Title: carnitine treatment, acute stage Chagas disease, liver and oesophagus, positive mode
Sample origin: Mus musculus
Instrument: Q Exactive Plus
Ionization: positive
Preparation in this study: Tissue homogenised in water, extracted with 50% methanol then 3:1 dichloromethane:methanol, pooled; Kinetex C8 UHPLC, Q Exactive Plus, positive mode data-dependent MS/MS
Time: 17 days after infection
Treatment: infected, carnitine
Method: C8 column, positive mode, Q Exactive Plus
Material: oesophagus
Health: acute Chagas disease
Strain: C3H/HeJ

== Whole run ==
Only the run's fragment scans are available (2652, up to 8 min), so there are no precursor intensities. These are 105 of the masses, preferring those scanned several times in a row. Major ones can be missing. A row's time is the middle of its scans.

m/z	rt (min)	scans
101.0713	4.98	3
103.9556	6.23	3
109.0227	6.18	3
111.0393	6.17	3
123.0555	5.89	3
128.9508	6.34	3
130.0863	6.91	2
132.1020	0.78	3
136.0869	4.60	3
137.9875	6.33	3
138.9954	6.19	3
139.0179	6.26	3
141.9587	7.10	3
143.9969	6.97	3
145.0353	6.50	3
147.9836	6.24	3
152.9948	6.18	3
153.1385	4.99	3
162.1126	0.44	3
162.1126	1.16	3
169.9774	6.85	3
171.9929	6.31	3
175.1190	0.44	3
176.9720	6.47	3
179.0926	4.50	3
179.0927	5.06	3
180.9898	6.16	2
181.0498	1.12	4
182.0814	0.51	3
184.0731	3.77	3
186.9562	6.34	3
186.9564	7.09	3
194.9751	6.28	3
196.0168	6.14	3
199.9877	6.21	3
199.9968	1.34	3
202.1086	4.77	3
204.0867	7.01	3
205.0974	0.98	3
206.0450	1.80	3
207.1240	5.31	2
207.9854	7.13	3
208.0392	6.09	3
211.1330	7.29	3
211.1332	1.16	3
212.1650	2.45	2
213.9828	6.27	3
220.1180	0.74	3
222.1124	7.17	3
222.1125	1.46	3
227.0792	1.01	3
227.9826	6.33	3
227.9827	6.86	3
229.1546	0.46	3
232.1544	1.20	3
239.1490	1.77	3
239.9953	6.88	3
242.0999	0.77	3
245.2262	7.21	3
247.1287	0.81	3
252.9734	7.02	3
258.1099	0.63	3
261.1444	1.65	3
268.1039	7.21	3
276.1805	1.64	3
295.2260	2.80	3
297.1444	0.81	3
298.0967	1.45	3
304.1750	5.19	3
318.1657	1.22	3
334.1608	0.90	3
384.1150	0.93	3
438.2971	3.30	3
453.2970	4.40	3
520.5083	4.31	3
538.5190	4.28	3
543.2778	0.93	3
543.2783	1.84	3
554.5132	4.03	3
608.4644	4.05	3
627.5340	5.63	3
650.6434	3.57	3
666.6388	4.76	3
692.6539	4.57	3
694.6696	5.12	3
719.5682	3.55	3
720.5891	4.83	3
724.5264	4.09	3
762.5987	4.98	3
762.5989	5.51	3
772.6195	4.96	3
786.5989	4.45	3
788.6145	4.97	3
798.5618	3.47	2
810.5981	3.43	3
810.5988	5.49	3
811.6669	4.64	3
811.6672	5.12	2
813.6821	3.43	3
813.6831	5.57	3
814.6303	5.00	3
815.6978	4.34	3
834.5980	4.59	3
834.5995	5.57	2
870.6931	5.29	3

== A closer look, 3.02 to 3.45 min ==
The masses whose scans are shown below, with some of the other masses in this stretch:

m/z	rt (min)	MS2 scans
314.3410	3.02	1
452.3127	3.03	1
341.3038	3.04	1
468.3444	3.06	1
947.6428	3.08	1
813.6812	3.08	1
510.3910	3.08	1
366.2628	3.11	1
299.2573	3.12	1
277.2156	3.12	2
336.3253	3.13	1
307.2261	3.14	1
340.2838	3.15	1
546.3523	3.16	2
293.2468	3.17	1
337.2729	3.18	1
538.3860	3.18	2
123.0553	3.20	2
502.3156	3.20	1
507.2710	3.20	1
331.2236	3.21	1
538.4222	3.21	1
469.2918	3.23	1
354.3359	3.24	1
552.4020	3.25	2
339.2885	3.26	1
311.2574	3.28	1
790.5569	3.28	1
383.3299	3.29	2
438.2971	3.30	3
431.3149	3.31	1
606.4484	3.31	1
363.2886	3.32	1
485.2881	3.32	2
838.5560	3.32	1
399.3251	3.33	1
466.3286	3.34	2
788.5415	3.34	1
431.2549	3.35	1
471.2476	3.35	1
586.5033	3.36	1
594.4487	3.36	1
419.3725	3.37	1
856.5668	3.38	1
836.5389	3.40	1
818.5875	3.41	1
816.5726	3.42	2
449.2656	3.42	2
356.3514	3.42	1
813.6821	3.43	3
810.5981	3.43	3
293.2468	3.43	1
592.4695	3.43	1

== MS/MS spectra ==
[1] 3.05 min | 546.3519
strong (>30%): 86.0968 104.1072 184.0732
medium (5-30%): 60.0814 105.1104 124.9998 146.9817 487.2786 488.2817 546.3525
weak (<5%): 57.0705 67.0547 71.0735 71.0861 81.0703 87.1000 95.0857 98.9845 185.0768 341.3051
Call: Assigned product ions: 104.1072 C5H14NO+, 86.0968 C5H12N+. [M+Na]+ of C26H54NO7P. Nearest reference: LPC 18:0; the fit is partial.

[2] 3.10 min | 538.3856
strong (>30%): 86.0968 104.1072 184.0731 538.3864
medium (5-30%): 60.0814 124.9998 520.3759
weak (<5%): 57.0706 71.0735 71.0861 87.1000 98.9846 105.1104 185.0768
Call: [M+H]+ of LPC 19:0, C27H56NO7P (rule-based lipid annotation).

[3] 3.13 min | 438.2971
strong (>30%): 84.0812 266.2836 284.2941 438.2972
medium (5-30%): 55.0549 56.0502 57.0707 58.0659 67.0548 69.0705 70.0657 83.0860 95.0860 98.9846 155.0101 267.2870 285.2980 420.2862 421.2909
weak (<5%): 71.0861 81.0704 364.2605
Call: Assigned ions: 284.2941 C18H38NO+, 266.2836 C18H36N+, 84.0812 C5H10N+. Level 3: C21H44NO6P | [M+H]+ | LPE O-16:1 or isomer. (ether lysophosphatidylethanolamine)

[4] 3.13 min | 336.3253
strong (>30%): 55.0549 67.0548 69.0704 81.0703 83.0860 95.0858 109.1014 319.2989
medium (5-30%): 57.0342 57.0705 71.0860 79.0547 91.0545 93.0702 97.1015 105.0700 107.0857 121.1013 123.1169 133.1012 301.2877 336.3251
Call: The ion is C22H42NO+. (p = 0.99)

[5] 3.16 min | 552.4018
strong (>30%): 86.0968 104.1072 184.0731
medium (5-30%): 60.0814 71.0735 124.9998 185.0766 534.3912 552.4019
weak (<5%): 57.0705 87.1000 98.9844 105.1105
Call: Peaks explained: 184.0731 C5H15NO4P+, 104.1072 C5H14NO+, 86.0968 C5H12N+. Lipid: LPC 20:0 (C28H58NO7P, [M+H]+).

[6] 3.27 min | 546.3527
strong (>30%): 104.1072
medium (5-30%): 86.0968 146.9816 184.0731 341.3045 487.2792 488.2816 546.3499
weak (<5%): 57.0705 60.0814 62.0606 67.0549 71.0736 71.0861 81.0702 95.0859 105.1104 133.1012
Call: Fragments: 487.2792 C23H45NaO7P+, 146.9816 C2H5NaO4P+, 104.1072 C5H14NO+, 86.0968 C5H12N+. Likely formula C26H54NO7P ([M+Na]+, ion C26H54NNaO7P+). (p = 0.98)

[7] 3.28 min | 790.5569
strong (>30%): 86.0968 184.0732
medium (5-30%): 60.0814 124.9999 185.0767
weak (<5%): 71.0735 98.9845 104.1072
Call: Tentatively the lipid PC 34:2;O2 (C42H80NO10P, [M+H]+). (p = 0.64)

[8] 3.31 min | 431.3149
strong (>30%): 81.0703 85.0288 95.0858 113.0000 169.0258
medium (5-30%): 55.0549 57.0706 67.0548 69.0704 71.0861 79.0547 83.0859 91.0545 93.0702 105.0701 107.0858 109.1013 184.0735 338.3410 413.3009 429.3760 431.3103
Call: Assigned ions: 95.0858 C7H11+, 85.0288 C4H5O2+, 81.0703 C6H9+, 67.0548 C5H7+. Tentative composition C27H43O4+. (p = 0.89)

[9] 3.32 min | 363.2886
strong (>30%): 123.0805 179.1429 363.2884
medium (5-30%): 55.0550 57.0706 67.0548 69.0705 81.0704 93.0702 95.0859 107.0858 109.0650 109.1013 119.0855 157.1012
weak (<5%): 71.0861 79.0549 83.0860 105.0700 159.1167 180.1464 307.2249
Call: Fragment formulas: 179.1429 C12H19O+, 123.0805 C8H11O+, 109.0650 C7H9O+, 95.0859 C7H11+, 81.0704 C6H9+, 69.0705 C5H9+. Tentatively methyl 11-(3,4-dimethyl-5-pentylfuran-2-yl)undec-10-enoate, CCCCCc1oc(C=CCCCCCCCCC(=O)OC)c(C)c1C or a related isomer (C23H38O3, [M+H]+). (p = 0.56) Likely class: Fatty Acyls.

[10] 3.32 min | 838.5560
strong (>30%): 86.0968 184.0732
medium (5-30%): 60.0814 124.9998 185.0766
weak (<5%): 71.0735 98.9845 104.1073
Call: Tentative composition C44H82NNaO10P+. (p = 0.79) Likely class: Glycerophospholipids. This ion alone may not settle the call.

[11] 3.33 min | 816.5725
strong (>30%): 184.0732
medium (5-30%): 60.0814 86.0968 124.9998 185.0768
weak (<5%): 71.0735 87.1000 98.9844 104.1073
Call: Fragment formulas: 184.0732 C5H15NO4P+, 86.0968 C5H12N+. Tentative composition C44H83NO10P+. (p = 0.81) Likely class: Glycerophospholipids.

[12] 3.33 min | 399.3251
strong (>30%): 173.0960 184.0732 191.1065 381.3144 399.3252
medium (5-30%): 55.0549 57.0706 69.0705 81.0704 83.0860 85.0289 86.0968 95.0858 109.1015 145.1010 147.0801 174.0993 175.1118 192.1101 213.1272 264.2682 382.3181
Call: By mass alone: 145.1010 C11H13+, 95.0858 C7H11+, 81.0704 C6H9+, 69.0705 C5H9+, 57.0706 C4H9+.

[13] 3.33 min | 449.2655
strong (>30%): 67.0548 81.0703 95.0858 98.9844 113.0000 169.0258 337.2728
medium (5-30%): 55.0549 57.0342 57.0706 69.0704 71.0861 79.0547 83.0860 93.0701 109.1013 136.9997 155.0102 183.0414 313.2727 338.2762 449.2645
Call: Assigned product ions: 169.0258 C4H10O5P+, 113.0000 CH6O4P+. Likely formula C22H41O7P ([M+H]+, ion C22H42O7P+). (p = 0.89).
Structure candidates for C22H41O7P [M+H]+, most likely first: CCCCCC=CCC=CCCCCCCCC(=O)OCC(O)COP(=O)(O)OC (0.50); CCCCCC=CCC=CCCCCCCCC(=O)OC(CO)COP(=O)(O)OC (in silico) (0.04); none of these (0.46)

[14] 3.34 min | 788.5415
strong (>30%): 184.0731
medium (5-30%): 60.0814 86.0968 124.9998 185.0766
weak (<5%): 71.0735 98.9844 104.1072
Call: Assigned ions: 184.0731 C5H15NO4P+, 86.0968 C5H12N+. Likely the lipid PS 36:2 (C42H78NO10P, [M+H]+). (p = 0.85)

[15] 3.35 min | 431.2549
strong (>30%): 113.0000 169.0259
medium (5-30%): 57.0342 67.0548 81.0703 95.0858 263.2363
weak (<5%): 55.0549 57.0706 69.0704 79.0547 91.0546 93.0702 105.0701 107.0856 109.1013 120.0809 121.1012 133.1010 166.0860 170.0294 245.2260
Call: Tentative composition C22H40O6P+. This ion alone may not settle the call. (p = 0.87)

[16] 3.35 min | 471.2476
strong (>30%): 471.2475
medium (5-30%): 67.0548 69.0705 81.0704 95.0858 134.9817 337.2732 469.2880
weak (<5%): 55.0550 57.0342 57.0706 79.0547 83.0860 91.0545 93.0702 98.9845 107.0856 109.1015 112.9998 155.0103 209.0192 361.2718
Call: Elutes with scan 13, and together they fit one molecule, C22H41O7P, as [M+H]+ there and [M+Na]+ here. Assigned product ions: 134.9817 CH5NaO4P+, 95.0858 C7H11+, 93.0702 C7H9+, 81.0704 C6H9+, 69.0705 C5H9+, 67.0548 C5H7+. Tentatively CCCCCC=CCC=CCCCCCCCC(=O)OCC(O)COP(=O)(O)OC or a related isomer (C22H41O7P, [M+Na]+). (p = 0.54) Likely class: Glycerophospholipids.

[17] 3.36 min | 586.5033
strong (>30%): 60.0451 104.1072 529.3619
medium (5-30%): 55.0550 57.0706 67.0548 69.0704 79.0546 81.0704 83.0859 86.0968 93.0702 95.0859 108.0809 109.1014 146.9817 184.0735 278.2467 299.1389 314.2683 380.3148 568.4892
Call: Peaks explained: 104.1072 C5H14NO+, 60.0451 C2H6NO+. Tentative composition C34H68NO6+. (p = 0.69)

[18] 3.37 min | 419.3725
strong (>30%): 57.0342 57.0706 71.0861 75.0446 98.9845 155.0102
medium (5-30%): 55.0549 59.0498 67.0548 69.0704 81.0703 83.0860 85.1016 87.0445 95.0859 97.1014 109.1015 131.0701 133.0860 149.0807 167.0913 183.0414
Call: Tentative composition C24H51O5+. This spectrum alone may not be enough to confirm it. (p = 0.53).
Structure candidates for C24H50O5 [M+H]+, most likely first: 2-[2-[2-(2-hexadecoxyethoxy)ethoxy]ethoxy]ethanol, CCCCCCCCCCCCCCCCOCCOCCOCCOCCO (0.33); none of these (0.67)

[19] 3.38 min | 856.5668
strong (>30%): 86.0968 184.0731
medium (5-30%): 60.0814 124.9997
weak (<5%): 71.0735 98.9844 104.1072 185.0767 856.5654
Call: By mass alone: 86.0968 C5H12N+, 60.0814 C3H10N+.

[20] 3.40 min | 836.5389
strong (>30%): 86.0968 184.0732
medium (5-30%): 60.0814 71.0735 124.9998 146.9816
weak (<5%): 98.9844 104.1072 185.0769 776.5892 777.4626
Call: Likely formula C46H78NO10P ([M+H]+, ion C46H79NO10P+). This scan alone may not settle the call. (p = 0.84)

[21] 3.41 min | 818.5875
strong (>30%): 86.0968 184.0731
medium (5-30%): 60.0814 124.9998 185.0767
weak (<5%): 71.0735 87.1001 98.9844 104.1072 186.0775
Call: Fragments: 184.0731 C5H15NO4P+, 86.0968 C5H12N+. Tentatively the lipid PC 36:2;O2 (C44H84NO10P, [M+H]+). (p = 0.68)

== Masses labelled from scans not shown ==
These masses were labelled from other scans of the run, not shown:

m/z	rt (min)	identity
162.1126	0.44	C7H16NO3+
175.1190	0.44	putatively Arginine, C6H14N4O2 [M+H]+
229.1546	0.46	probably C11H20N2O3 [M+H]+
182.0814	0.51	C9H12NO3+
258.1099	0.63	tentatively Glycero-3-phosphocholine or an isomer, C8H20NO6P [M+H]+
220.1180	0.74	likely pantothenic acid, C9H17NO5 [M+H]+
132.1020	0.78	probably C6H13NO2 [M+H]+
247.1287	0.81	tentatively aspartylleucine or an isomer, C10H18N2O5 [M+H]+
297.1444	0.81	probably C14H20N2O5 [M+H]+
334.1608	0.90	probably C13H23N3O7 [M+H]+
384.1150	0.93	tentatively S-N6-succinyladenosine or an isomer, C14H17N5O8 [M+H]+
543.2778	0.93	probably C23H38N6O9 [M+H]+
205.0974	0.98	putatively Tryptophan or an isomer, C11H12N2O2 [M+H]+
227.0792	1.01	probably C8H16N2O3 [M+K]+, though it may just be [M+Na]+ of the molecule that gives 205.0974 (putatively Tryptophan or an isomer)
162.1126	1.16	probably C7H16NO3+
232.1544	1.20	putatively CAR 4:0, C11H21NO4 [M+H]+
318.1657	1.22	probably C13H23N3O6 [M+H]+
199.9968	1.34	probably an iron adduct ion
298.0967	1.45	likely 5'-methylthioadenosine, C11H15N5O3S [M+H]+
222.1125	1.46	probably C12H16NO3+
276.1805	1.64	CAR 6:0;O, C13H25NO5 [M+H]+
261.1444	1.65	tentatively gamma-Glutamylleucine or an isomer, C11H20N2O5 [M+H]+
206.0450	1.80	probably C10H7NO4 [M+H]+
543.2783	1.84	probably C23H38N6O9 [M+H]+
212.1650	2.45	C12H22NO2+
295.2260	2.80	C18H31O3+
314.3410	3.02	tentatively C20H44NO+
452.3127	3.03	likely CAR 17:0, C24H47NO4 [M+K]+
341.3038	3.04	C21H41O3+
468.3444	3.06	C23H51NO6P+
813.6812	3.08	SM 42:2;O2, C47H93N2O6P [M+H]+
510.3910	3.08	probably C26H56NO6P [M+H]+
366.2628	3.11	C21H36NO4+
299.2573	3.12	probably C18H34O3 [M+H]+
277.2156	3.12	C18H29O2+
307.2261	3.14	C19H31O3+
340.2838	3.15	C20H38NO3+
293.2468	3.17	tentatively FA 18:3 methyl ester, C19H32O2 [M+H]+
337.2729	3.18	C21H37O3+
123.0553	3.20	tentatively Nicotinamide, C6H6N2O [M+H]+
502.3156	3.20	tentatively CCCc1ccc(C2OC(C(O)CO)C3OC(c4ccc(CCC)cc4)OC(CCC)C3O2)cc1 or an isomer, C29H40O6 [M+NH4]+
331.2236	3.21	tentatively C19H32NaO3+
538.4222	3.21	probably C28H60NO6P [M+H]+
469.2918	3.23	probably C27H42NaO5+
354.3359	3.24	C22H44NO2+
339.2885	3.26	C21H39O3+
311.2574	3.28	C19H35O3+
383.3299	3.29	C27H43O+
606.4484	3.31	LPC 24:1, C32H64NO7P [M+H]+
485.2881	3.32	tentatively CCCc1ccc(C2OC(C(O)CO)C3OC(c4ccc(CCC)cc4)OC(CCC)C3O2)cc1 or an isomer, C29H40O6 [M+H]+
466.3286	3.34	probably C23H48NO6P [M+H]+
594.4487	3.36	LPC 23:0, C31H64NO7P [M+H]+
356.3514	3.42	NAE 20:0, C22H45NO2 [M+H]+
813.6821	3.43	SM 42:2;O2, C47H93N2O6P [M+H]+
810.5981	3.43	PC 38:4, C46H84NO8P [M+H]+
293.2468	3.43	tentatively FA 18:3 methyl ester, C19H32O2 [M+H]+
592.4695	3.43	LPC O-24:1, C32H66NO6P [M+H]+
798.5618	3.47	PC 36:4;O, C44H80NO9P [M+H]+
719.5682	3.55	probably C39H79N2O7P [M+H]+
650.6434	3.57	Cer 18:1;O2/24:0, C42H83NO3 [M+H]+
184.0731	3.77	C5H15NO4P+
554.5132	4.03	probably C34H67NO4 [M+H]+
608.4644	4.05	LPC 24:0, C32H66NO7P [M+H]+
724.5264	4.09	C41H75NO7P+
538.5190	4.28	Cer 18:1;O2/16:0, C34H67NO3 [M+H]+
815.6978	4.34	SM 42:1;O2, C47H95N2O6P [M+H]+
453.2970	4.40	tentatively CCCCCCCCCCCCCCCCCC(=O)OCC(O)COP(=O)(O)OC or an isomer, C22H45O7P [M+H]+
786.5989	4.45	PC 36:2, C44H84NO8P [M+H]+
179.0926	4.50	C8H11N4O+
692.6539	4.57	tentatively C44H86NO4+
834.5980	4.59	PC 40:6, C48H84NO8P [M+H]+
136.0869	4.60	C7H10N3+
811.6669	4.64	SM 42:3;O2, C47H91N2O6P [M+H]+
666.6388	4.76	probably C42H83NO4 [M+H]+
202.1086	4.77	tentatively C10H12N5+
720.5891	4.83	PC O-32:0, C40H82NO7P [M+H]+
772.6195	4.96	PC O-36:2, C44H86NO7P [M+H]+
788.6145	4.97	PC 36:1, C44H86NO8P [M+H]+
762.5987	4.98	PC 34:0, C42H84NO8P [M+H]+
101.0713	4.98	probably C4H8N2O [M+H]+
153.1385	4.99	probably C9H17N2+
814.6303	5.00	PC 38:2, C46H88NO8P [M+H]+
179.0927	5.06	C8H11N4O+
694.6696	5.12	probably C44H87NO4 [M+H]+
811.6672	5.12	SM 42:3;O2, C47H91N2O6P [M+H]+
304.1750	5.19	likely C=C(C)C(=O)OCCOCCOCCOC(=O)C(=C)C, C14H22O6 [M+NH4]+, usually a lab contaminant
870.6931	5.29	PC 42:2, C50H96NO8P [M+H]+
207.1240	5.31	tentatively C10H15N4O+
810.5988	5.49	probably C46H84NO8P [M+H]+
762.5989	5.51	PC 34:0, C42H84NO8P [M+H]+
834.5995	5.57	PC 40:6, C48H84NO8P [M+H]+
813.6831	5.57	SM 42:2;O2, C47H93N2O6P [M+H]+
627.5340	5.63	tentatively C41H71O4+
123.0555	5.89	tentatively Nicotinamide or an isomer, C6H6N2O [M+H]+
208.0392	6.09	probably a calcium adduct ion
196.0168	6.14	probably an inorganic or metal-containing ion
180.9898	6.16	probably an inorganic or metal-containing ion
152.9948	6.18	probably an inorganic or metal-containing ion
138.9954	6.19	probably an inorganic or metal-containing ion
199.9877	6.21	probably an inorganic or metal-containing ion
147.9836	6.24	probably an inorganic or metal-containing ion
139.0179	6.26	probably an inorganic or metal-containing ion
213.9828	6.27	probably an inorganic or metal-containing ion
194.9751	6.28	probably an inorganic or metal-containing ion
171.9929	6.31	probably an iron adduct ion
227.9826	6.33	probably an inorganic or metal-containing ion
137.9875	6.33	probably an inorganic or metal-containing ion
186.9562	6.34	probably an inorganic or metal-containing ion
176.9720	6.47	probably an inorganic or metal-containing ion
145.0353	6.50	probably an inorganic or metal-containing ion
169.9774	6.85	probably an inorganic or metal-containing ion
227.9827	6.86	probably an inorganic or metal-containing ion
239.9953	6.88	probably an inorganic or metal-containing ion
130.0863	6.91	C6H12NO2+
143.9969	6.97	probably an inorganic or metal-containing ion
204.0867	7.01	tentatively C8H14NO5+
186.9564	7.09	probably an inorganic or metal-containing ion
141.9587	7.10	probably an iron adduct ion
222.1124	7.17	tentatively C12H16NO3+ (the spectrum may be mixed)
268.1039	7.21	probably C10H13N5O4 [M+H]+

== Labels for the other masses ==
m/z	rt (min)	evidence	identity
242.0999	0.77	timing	probably [M+Na]+ of the molecule that gives 220.1180 (likely pantothenic acid)
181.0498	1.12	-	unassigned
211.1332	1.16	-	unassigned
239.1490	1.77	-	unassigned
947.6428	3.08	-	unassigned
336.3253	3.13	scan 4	C22H42NO+
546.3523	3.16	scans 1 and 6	tentatively LPC 18:0 or an isomer, C26H54NO7P [M+Na]+
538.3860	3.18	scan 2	LPC 19:0, C27H56NO7P [M+H]+
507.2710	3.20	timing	probably [M+Na]+ of the molecule that gives 502.3156 (C29H40O6)
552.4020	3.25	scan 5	LPC 20:0, C28H58NO7P [M+H]+
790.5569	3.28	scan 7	tentatively PC 34:2;O2, C42H80NO10P [M+H]+
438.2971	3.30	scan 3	tentatively LPE O-16:1 or an isomer, C21H44NO6P [M+H]+
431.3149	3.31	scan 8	tentatively C27H43O4+
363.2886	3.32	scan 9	tentatively methyl 11-(3,4-dimethyl-5-pentylfuran-2-yl)undec-10-enoate or an isomer, C23H38O3 [M+H]+
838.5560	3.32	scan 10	tentatively C44H82NNaO10P+
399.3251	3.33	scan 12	unassigned
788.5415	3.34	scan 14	likely PS 36:2, C42H78NO10P [M+H]+
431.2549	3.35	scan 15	tentatively C22H40O6P+
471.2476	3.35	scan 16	tentatively CCCCCC=CCC=CCCCCCCCC(=O)OCC(O)COP(=O)(O)OC or an isomer, C22H41O7P [M+Na]+
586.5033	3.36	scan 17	tentatively C34H68NO6+
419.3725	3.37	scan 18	tentatively C24H51O5+
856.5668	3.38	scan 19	unassigned
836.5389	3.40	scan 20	probably C46H78NO10P [M+H]+
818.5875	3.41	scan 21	tentatively PC 36:2;O2, C44H84NO10P [M+H]+
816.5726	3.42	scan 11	tentatively C44H83NO10P+
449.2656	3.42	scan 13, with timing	probably [M+H]+ of the molecule that gives 471.2476 (tentatively CCCCCC=CCC=CCCCCCCCC(=O)OCC(O)COP(=O)(O)OC or an isomer)
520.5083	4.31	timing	probably [M+H-H2O]+ of the molecule that gives 538.5190 (Cer 18:1;O2/16:0)
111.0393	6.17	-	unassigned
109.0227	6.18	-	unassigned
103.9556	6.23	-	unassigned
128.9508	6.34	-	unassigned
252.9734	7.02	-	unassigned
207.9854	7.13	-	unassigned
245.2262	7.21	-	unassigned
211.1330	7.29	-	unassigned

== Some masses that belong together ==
- At 0.74 min, 2 masses probably come from one molecule, likely pantothenic acid (C9H17NO5): 220.1180 [M+H]+ and 242.0999 [M+Na]+.
- At 3.20 min, 2 masses probably come from one molecule, tentatively CCCc1ccc(C2OC(C(O)CO)C3OC(c4ccc(CCC)cc4)OC(CCC)C3O2)cc1 or an isomer (C29H40O6): 502.3156 [M+NH4]+ and 507.2710 [M+Na]+.
- At 3.35 min, 2 masses probably come from one molecule, tentatively CCCCCC=CCC=CCCCCCCCC(=O)OCC(O)COP(=O)(O)OC or an isomer (C22H41O7P): 471.2476 [M+Na]+ and 449.2656 [M+H]+.
- At 4.28 min, 2 masses probably come from one molecule, Cer 18:1;O2/16:0 (C34H67NO3): 538.5190 [M+H]+ and 520.5083 [M+H-H2O]+.